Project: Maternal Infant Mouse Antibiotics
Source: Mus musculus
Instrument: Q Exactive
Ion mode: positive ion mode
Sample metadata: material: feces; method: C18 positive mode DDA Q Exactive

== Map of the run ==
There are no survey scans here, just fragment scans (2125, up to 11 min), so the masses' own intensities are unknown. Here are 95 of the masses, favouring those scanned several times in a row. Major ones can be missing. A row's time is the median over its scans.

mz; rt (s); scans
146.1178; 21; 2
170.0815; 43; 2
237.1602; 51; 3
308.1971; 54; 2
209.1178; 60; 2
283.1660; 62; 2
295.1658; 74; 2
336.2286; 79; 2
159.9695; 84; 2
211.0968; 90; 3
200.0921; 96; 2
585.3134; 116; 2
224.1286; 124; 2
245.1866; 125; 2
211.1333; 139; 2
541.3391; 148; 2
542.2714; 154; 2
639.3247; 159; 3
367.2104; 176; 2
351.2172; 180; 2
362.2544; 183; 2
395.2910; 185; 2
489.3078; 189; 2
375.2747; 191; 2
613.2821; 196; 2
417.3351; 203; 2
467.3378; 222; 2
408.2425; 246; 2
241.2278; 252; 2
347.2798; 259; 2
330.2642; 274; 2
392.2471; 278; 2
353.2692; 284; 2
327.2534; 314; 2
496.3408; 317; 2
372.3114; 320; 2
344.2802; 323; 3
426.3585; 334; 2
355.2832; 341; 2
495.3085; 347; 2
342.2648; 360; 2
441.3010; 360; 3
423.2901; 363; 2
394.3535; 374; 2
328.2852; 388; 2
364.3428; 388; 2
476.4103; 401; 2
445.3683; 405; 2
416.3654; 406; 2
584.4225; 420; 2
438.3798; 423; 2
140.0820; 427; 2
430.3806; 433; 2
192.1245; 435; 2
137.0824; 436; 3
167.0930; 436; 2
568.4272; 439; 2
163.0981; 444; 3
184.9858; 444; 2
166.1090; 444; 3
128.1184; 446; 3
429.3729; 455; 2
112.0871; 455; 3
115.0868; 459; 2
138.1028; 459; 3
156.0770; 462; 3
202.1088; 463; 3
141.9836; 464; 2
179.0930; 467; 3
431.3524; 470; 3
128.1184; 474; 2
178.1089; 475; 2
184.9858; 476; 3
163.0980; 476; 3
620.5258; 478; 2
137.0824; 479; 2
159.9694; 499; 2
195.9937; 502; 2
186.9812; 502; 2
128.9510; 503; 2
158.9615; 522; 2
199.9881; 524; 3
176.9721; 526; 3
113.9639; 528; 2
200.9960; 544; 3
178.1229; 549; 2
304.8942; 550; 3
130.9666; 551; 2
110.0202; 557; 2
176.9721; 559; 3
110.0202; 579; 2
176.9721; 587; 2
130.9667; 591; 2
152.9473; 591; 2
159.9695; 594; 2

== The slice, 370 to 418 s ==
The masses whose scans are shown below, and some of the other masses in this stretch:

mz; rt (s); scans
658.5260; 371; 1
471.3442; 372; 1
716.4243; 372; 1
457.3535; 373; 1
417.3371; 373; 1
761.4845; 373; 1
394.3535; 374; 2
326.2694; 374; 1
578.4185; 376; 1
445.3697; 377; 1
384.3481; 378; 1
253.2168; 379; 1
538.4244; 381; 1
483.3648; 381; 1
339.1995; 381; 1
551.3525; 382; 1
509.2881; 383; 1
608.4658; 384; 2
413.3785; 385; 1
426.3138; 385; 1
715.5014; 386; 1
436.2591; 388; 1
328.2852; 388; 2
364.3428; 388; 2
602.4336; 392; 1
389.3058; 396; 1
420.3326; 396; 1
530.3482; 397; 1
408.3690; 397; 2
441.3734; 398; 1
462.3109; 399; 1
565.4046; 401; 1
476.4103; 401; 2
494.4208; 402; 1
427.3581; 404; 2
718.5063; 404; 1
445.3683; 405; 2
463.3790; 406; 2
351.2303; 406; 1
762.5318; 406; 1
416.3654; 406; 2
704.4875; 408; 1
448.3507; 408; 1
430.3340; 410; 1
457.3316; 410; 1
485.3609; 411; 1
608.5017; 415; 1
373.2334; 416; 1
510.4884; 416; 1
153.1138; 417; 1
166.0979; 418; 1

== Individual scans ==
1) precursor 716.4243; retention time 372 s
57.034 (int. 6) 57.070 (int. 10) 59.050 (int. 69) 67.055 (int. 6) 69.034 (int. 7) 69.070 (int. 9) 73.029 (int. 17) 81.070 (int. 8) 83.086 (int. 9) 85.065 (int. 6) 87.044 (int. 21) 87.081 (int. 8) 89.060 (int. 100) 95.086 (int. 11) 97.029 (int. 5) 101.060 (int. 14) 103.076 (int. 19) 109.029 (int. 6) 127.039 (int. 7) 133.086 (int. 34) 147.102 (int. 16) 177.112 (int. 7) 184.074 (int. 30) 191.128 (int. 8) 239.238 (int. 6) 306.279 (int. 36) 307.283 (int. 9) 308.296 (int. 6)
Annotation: Small ions: 147.102 C7H15O3+, 133.086 C6H13O3+, 127.039 C6H7O3+, 109.029 C6H5O2+, 103.076 C5H11O2+, 101.060 C5H9O2+, 97.029 C5H5O2+, 95.086 C7H11+, 89.060 C4H9O2+, 87.081 C5H11O+, 87.044 C4H7O2+, 85.065 C5H9O+, 83.086 C6H11+, 81.070 C6H9+, 73.029 C3H5O2+, 69.070 C5H9+, 69.034 C4H5O+, 67.055 C5H7+, 59.050 C3H7O+, 57.070 C4H9+, 57.034 C3H5O+. Possible markers: 133.086 (polyethylene glycol unit), 89.060 (polyethylene glycol unit). Formula candidates: C36H62NO13+, score 0.19.

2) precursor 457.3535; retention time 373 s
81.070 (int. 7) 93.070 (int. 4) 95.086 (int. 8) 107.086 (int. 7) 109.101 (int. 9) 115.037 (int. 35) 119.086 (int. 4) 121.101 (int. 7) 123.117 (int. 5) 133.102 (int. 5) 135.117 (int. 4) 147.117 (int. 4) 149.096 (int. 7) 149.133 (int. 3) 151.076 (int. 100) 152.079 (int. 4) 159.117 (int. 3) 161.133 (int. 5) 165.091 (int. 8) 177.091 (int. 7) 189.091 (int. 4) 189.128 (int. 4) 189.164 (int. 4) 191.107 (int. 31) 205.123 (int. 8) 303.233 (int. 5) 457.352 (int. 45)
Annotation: Small ions: 151.076 C9H11O2+, 149.096 C10H13O+, 123.117 C9H15+, 109.101 C8H13+, 107.086 C8H11+, 95.086 C7H11+, 81.070 C6H9+.

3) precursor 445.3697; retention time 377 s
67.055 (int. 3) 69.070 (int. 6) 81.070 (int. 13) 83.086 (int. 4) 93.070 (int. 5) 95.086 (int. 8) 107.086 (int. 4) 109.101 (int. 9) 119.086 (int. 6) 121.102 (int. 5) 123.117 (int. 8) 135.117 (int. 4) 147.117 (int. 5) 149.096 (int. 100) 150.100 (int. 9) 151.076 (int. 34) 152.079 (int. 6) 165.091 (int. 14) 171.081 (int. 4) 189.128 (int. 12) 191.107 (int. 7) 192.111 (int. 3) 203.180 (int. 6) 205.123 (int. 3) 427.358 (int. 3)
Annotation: Tentative composition C29H49O3+. Class: Prenol lipids.
Peak formulas, by exact mass: 203.180 = C15H23+ | 191.107 = C12H15O2+ | 189.128 = C13H17O+ | 165.091 = C10H13O2+ | 151.076 = C9H11O2+ | 149.096 = C10H13O+ | 147.117 = C11H15+ | 123.117 = C9H15+ | 119.086 = C9H11+ | 109.101 = C8H13+ | 107.086 = C8H11+ | 95.086 = C7H11+ | 93.070 = C7H9+ | 83.086 = C6H11+ | 81.070 = C6H9+ | 69.070 = C5H9+

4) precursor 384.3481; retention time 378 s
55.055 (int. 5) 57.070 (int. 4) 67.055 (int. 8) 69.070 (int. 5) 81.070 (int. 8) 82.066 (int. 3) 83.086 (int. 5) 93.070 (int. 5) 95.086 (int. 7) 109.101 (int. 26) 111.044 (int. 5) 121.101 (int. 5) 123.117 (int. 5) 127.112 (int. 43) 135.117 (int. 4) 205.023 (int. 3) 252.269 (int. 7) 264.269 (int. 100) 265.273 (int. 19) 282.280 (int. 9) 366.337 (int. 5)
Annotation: Tentatively the lipid Cer 23:1;O2 (C23H45NO3, [M+H]+).
Peak formulas, by exact mass: 366.337 = C23H44NO2+ | 282.280 = C18H36NO+ | 264.269 = C18H34N+ | 252.269 = C17H34N+ | 127.112 = C8H15O+ | 123.117 = C9H15+ | 111.044 = C6H7O2+ | 109.101 = C8H13+ | 95.086 = C7H11+ | 93.070 = C7H9+ | 83.086 = C6H11+ | 81.070 = C6H9+ | 69.070 = C5H9+ | 67.055 = C5H7+ | 57.070 = C4H9+ | 55.055 = C4H7+

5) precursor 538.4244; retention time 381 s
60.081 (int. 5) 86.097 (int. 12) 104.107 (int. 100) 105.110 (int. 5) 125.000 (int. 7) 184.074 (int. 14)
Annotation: Likely formula C28H60NO6P ([M+H]+, ion C28H61NO6P+). Class: Glycerophospholipids.
Peak formulas, by exact mass: 184.074 = C5H15NO4P+ | 125.000 = C2H6O4P+ | 104.107 = C5H14NO+ | 86.097 = C5H12N+ | 60.081 = C3H10N+

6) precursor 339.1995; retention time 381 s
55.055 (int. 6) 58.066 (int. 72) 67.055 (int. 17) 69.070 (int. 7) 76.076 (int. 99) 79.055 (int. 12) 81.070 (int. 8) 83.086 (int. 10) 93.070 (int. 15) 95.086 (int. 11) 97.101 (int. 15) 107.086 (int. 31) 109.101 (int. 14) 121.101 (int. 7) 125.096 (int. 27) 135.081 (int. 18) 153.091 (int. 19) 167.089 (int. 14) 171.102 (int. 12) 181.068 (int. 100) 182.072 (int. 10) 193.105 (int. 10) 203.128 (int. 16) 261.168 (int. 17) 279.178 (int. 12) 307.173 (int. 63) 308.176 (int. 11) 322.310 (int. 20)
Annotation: Precursor loses CH4O to 307.173, C2H4O2 to 279.178. Small ions: 171.102 C9H15O3+, 135.081 C9H11O+, 125.096 C8H13O+, 109.101 C8H13+, 107.086 C8H11+, 97.101 C7H13+, 95.086 C7H11+, 93.070 C7H9+, 83.086 C6H11+, 81.070 C6H9+, 79.055 C6H7+, 76.076 C3H10NO+, 69.070 C5H9+, 67.055 C5H7+, 58.066 C3H8N+, 55.055 C4H7+.

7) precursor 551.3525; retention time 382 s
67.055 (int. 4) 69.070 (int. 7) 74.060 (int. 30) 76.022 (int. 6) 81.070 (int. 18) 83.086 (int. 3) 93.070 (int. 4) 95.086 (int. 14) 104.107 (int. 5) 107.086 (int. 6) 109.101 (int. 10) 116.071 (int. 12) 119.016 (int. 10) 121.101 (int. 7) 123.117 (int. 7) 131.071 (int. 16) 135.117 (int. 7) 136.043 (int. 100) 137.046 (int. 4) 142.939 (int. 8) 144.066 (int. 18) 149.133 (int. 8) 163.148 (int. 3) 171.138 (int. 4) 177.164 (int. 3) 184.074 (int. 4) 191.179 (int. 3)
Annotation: Tentative composition C30H51N2O5S+.
Peak formulas, by exact mass: 149.133 = C11H17+ | 144.066 = C6H10NO3+ | 136.043 = C4H10NO2S+ | 135.117 = C10H15+ | 131.071 = C6H11O3+ | 123.117 = C9H15+ | 119.016 = C4H7O2S+ | 116.071 = C5H10NO2+ | 109.101 = C8H13+ | 107.086 = C8H11+ | 104.107 = C5H14NO+ | 95.086 = C7H11+ | 93.070 = C7H9+ | 81.070 = C6H9+ | 76.022 = C2H6NS+ | 74.060 = C3H8NO+ | 69.070 = C5H9+

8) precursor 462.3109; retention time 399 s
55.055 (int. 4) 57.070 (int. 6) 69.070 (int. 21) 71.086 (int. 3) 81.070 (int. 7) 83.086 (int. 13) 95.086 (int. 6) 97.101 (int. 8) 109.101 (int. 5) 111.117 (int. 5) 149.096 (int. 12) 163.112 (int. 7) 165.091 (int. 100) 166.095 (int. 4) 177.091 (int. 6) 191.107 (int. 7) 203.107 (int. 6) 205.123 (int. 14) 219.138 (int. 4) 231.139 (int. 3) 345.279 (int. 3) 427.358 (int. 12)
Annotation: Small ions: 163.112 C11H15O+, 149.096 C10H13O+, 111.117 C8H15+, 109.101 C8H13+, 97.101 C7H13+, 95.086 C7H11+, 83.086 C6H11+, 81.070 C6H9+, 69.070 C5H9+, 57.070 C4H9+.

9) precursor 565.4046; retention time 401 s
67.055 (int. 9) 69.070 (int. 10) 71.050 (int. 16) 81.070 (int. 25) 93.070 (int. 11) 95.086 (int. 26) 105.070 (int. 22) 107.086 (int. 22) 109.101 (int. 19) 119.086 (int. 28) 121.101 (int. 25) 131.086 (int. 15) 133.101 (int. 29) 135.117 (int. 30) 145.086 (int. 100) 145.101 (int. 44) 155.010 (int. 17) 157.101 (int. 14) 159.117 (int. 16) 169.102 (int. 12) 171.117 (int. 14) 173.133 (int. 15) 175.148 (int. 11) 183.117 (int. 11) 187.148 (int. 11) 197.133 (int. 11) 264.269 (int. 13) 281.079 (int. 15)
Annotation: Composition C40H53O2+; not identified further. Class: Prenol lipids. This scan alone may not settle the call.
Peak formulas, by exact mass: 197.133 = C15H17+ | 187.148 = C14H19+ | 183.117 = C14H15+ | 175.148 = C13H19+ | 173.133 = C13H17+ | 171.117 = C13H15+ | 169.102 = C13H13+ | 159.117 = C12H15+ | 157.101 = C12H13+ | 145.101 = C11H13+ | 135.117 = C10H15+ | 133.101 = C10H13+ | 131.086 = C10H11+ | 119.086 = C9H11+ | 109.101 = C8H13+ | 107.086 = C8H11+ | 105.070 = C8H9+ | 95.086 = C7H11+ | 93.070 = C7H9+ | 81.070 = C6H9+ | 71.050 = C4H7O+ | 69.070 = C5H9+ | 67.055 = C5H7+

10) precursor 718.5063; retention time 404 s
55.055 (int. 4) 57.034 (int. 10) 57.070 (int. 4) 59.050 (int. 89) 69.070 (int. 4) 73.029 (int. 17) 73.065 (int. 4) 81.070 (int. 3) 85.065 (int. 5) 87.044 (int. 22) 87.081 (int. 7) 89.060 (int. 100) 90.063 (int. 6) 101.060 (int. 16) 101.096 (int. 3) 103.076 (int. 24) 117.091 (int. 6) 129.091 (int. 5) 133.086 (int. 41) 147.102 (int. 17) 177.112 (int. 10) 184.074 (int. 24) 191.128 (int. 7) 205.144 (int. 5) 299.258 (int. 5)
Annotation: Small ions: 147.102 C7H15O3+, 133.086 C6H13O3+, 129.091 C7H13O2+, 117.091 C6H13O2+, 103.076 C5H11O2+, 101.060 C5H9O2+, 89.060 C4H9O2+, 87.081 C5H11O+, 87.044 C4H7O2+, 73.029 C3H5O2+, 59.050 C3H7O+, 57.034 C3H5O+. Possible markers: 133.086 (polyethylene glycol unit), 89.060 (polyethylene glycol unit).

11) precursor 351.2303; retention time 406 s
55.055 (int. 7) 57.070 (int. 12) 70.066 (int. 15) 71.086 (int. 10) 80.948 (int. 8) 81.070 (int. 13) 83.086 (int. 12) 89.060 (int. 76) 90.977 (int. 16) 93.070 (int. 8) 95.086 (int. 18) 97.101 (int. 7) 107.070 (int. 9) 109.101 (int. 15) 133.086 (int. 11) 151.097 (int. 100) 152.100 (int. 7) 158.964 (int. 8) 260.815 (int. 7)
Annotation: Small ions: 151.097 C6H15O4+, 133.086 C6H13O3+, 109.101 C8H13+, 107.070 C4H11O3+, 97.101 C7H13+, 95.086 C7H11+, 93.070 C7H9+, 89.060 C4H9O2+, 83.086 C6H11+, 81.070 C6H9+, 71.086 C5H11+, 70.066 C4H8N+, 57.070 C4H9+, 55.055 C4H7+. Possible markers: 89.060 (polyethylene glycol unit), 70.066 (proline immonium).

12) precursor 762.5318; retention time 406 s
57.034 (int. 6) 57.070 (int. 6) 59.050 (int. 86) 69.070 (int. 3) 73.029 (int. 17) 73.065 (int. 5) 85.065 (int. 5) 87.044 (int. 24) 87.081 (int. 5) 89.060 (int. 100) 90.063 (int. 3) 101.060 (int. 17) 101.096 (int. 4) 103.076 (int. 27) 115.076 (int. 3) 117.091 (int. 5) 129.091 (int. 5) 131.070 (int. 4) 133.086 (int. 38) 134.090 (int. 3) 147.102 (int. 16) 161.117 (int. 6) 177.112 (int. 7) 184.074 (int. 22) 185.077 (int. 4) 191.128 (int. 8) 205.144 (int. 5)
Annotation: Small ions: 161.117 C8H17O3+, 147.102 C7H15O3+, 133.086 C6H13O3+, 129.091 C7H13O2+, 103.076 C5H11O2+, 101.060 C5H9O2+, 89.060 C4H9O2+, 87.044 C4H7O2+, 73.065 C4H9O+, 73.029 C3H5O2+, 59.050 C3H7O+, 57.070 C4H9+, 57.034 C3H5O+. Possible markers: 133.086 (polyethylene glycol unit), 89.060 (polyethylene glycol unit).

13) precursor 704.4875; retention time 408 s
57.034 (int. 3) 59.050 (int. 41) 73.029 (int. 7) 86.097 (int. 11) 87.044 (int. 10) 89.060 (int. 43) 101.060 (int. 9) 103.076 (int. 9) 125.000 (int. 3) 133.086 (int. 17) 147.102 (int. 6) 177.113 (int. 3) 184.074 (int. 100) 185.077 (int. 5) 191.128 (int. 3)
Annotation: Formula candidates: C37H71NO9P+, score 0.76. Top candidate: [M+H]+ of C37H70NO9P. Under C37H71NO9P+: peaks explained: 184.074 C5H15NO4P+, 147.102 C7H15O3+, 103.076 C5H11O2+, 101.060 C5H9O2+, 87.044 C4H7O2+, 86.097 C5H12N+, 73.029 C3H5O2+, 59.050 C3H7O+.

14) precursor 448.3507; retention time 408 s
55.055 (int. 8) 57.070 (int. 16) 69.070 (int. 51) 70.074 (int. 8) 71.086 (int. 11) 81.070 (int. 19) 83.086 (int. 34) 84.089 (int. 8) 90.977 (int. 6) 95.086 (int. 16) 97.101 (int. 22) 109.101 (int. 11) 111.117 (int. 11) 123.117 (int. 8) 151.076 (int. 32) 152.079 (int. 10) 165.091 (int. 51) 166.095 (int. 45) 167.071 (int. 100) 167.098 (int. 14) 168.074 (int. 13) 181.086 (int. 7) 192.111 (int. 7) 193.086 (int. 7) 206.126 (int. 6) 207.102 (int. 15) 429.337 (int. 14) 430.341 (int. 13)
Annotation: Tentative composition C28H47O4+. What was isolated is the M+1 isotope of that ion.

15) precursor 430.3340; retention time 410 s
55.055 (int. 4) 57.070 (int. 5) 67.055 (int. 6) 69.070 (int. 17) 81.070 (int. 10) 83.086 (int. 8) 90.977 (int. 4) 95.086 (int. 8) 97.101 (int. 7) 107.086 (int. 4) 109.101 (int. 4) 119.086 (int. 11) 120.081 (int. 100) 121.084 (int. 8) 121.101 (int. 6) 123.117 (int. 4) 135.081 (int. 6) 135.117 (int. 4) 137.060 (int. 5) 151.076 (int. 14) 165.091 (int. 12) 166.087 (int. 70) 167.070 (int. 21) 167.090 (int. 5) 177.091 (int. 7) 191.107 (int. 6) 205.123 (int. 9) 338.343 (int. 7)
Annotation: Tentative composition C27H44NO3+. This scan alone may not settle the call.
Peak formulas, by exact mass: 205.123 = C13H17O2+ | 191.107 = C12H15O2+ | 177.091 = C11H13O2+ | 167.070 = C9H11O3+ | 166.087 = C9H12NO2+ | 165.091 = C10H13O2+ | 151.076 = C9H11O2+ | 137.060 = C8H9O2+ | 135.117 = C10H15+ | 135.081 = C9H11O+ | 123.117 = C9H15+ | 120.081 = C8H10N+ | 119.086 = C9H11+ | 107.086 = C8H11+ | 97.101 = C7H13+ | 95.086 = C7H11+ | 83.086 = C6H11+ | 81.070 = C6H9+ | 69.070 = C5H9+ | 67.055 = C5H7+ | 57.070 = C4H9+

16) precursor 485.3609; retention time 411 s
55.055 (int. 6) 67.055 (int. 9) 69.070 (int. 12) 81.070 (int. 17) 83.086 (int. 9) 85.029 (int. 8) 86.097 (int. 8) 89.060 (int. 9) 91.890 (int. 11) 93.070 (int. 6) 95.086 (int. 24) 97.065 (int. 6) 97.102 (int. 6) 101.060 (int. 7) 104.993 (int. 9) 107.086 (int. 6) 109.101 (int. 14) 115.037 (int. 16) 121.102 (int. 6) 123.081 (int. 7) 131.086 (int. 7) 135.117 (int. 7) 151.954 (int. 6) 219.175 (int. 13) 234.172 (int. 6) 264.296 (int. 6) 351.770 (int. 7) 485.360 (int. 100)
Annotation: Small ions: 135.117 C10H15+, 131.086 C10H11+, 123.081 C8H11O+, 109.101 C8H13+, 107.086 C8H11+, 101.060 C5H9O2+, 97.102 C7H13+, 97.065 C6H9O+, 95.086 C7H11+, 93.070 C7H9+, 89.060 C4H9O2+, 86.097 C5H12N+, 85.029 C4H5O2+, 83.086 C6H11+, 81.070 C6H9+, 69.070 C5H9+, 67.055 C5H7+, 55.055 C4H7+. Possible markers: 89.060 (polyethylene glycol unit), 86.097 (leucine or isoleucine immonium).

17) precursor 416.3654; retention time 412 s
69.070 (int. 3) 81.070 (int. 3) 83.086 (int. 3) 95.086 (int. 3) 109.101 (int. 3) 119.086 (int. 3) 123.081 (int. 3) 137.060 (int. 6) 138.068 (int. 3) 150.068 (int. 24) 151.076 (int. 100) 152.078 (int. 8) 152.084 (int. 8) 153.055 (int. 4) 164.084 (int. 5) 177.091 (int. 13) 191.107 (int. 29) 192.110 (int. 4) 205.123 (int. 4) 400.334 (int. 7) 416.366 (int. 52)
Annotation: Small ions: 151.076 C9H11O2+, 137.060 C8H9O2+.

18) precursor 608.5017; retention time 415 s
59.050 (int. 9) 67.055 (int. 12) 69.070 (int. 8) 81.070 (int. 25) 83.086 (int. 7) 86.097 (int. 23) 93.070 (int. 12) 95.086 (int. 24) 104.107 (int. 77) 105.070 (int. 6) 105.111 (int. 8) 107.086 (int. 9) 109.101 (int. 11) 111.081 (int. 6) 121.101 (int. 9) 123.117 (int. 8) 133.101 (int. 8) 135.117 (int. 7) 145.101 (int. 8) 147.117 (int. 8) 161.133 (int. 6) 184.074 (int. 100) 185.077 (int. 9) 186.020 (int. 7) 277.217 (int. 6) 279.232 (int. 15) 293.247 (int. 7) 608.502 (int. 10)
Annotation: Small ions: 161.133 C12H17+, 147.117 C11H15+, 145.101 C11H13+, 135.117 C10H15+, 133.101 C10H13+, 123.117 C9H15+, 111.081 C7H11O+, 109.101 C8H13+, 107.086 C8H11+, 105.070 C8H9+, 104.107 C5H14NO+, 95.086 C7H11+, 93.070 C7H9+, 86.097 C5H12N+, 83.086 C6H11+, 81.070 C6H9+, 69.070 C5H9+, 67.055 C5H7+, 59.050 C3H7O+. Possible markers: 104.107 (choline). Formula candidates: C33H71NO6P+, score 0.32.

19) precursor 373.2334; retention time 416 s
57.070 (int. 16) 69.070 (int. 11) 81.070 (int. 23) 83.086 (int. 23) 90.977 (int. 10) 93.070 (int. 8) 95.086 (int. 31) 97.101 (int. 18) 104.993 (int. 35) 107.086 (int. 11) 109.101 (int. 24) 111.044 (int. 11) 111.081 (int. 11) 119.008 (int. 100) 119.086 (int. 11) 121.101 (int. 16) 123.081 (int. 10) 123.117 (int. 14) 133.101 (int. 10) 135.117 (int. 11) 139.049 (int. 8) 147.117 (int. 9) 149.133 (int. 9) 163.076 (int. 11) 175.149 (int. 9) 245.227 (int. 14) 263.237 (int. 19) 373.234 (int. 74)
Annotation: Small ions: 149.133 C11H17+, 147.117 C11H15+, 135.117 C10H15+, 133.101 C10H13+, 123.117 C9H15+, 123.081 C8H11O+, 119.086 C9H11+, 111.081 C7H11O+, 111.044 C6H7O2+, 109.101 C8H13+, 107.086 C8H11+, 97.101 C7H13+, 95.086 C7H11+, 93.070 C7H9+, 83.086 C6H11+, 81.070 C6H9+, 69.070 C5H9+, 57.070 C4H9+.

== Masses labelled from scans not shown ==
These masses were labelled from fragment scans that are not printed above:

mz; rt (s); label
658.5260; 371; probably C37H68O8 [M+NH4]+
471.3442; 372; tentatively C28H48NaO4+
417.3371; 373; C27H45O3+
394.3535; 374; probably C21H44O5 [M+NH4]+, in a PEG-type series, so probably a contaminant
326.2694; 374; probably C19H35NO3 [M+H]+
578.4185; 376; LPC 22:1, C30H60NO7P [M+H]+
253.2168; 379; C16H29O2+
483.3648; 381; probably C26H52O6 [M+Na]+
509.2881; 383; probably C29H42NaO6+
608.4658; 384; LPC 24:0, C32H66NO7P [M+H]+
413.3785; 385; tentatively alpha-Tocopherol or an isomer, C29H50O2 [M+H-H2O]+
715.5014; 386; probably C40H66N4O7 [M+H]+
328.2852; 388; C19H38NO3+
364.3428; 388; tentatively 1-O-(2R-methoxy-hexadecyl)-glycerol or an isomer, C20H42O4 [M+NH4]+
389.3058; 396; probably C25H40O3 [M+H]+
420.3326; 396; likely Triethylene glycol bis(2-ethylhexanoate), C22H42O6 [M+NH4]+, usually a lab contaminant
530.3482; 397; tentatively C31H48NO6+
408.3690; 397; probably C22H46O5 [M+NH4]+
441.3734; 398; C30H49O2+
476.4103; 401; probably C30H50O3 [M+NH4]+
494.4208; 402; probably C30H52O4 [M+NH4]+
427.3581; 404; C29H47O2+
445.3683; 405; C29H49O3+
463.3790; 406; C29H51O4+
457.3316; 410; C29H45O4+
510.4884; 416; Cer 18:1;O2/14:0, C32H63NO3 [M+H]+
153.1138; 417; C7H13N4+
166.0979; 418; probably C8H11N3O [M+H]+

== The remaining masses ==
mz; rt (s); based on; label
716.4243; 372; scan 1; not assigned
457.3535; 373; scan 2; not assigned
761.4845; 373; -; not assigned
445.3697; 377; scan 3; tentatively C29H49O3+
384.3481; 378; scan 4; tentatively Cer 23:1;O2, C23H45NO3 [M+H]+
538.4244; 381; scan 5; probably C28H60NO6P [M+H]+
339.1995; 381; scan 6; not assigned
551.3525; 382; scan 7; tentatively C30H51N2O5S+
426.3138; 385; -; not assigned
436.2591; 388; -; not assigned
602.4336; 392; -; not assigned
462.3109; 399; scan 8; not assigned
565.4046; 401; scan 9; probably C40H53O2+
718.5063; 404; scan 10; not assigned
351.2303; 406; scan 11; not assigned
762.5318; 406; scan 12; not assigned
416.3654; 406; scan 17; not assigned
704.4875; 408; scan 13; not assigned
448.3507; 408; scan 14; perhaps an isotope peak of C28H47O4+
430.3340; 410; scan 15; tentatively C27H44NO3+
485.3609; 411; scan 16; not assigned
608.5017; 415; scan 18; not assigned
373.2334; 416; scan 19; not assigned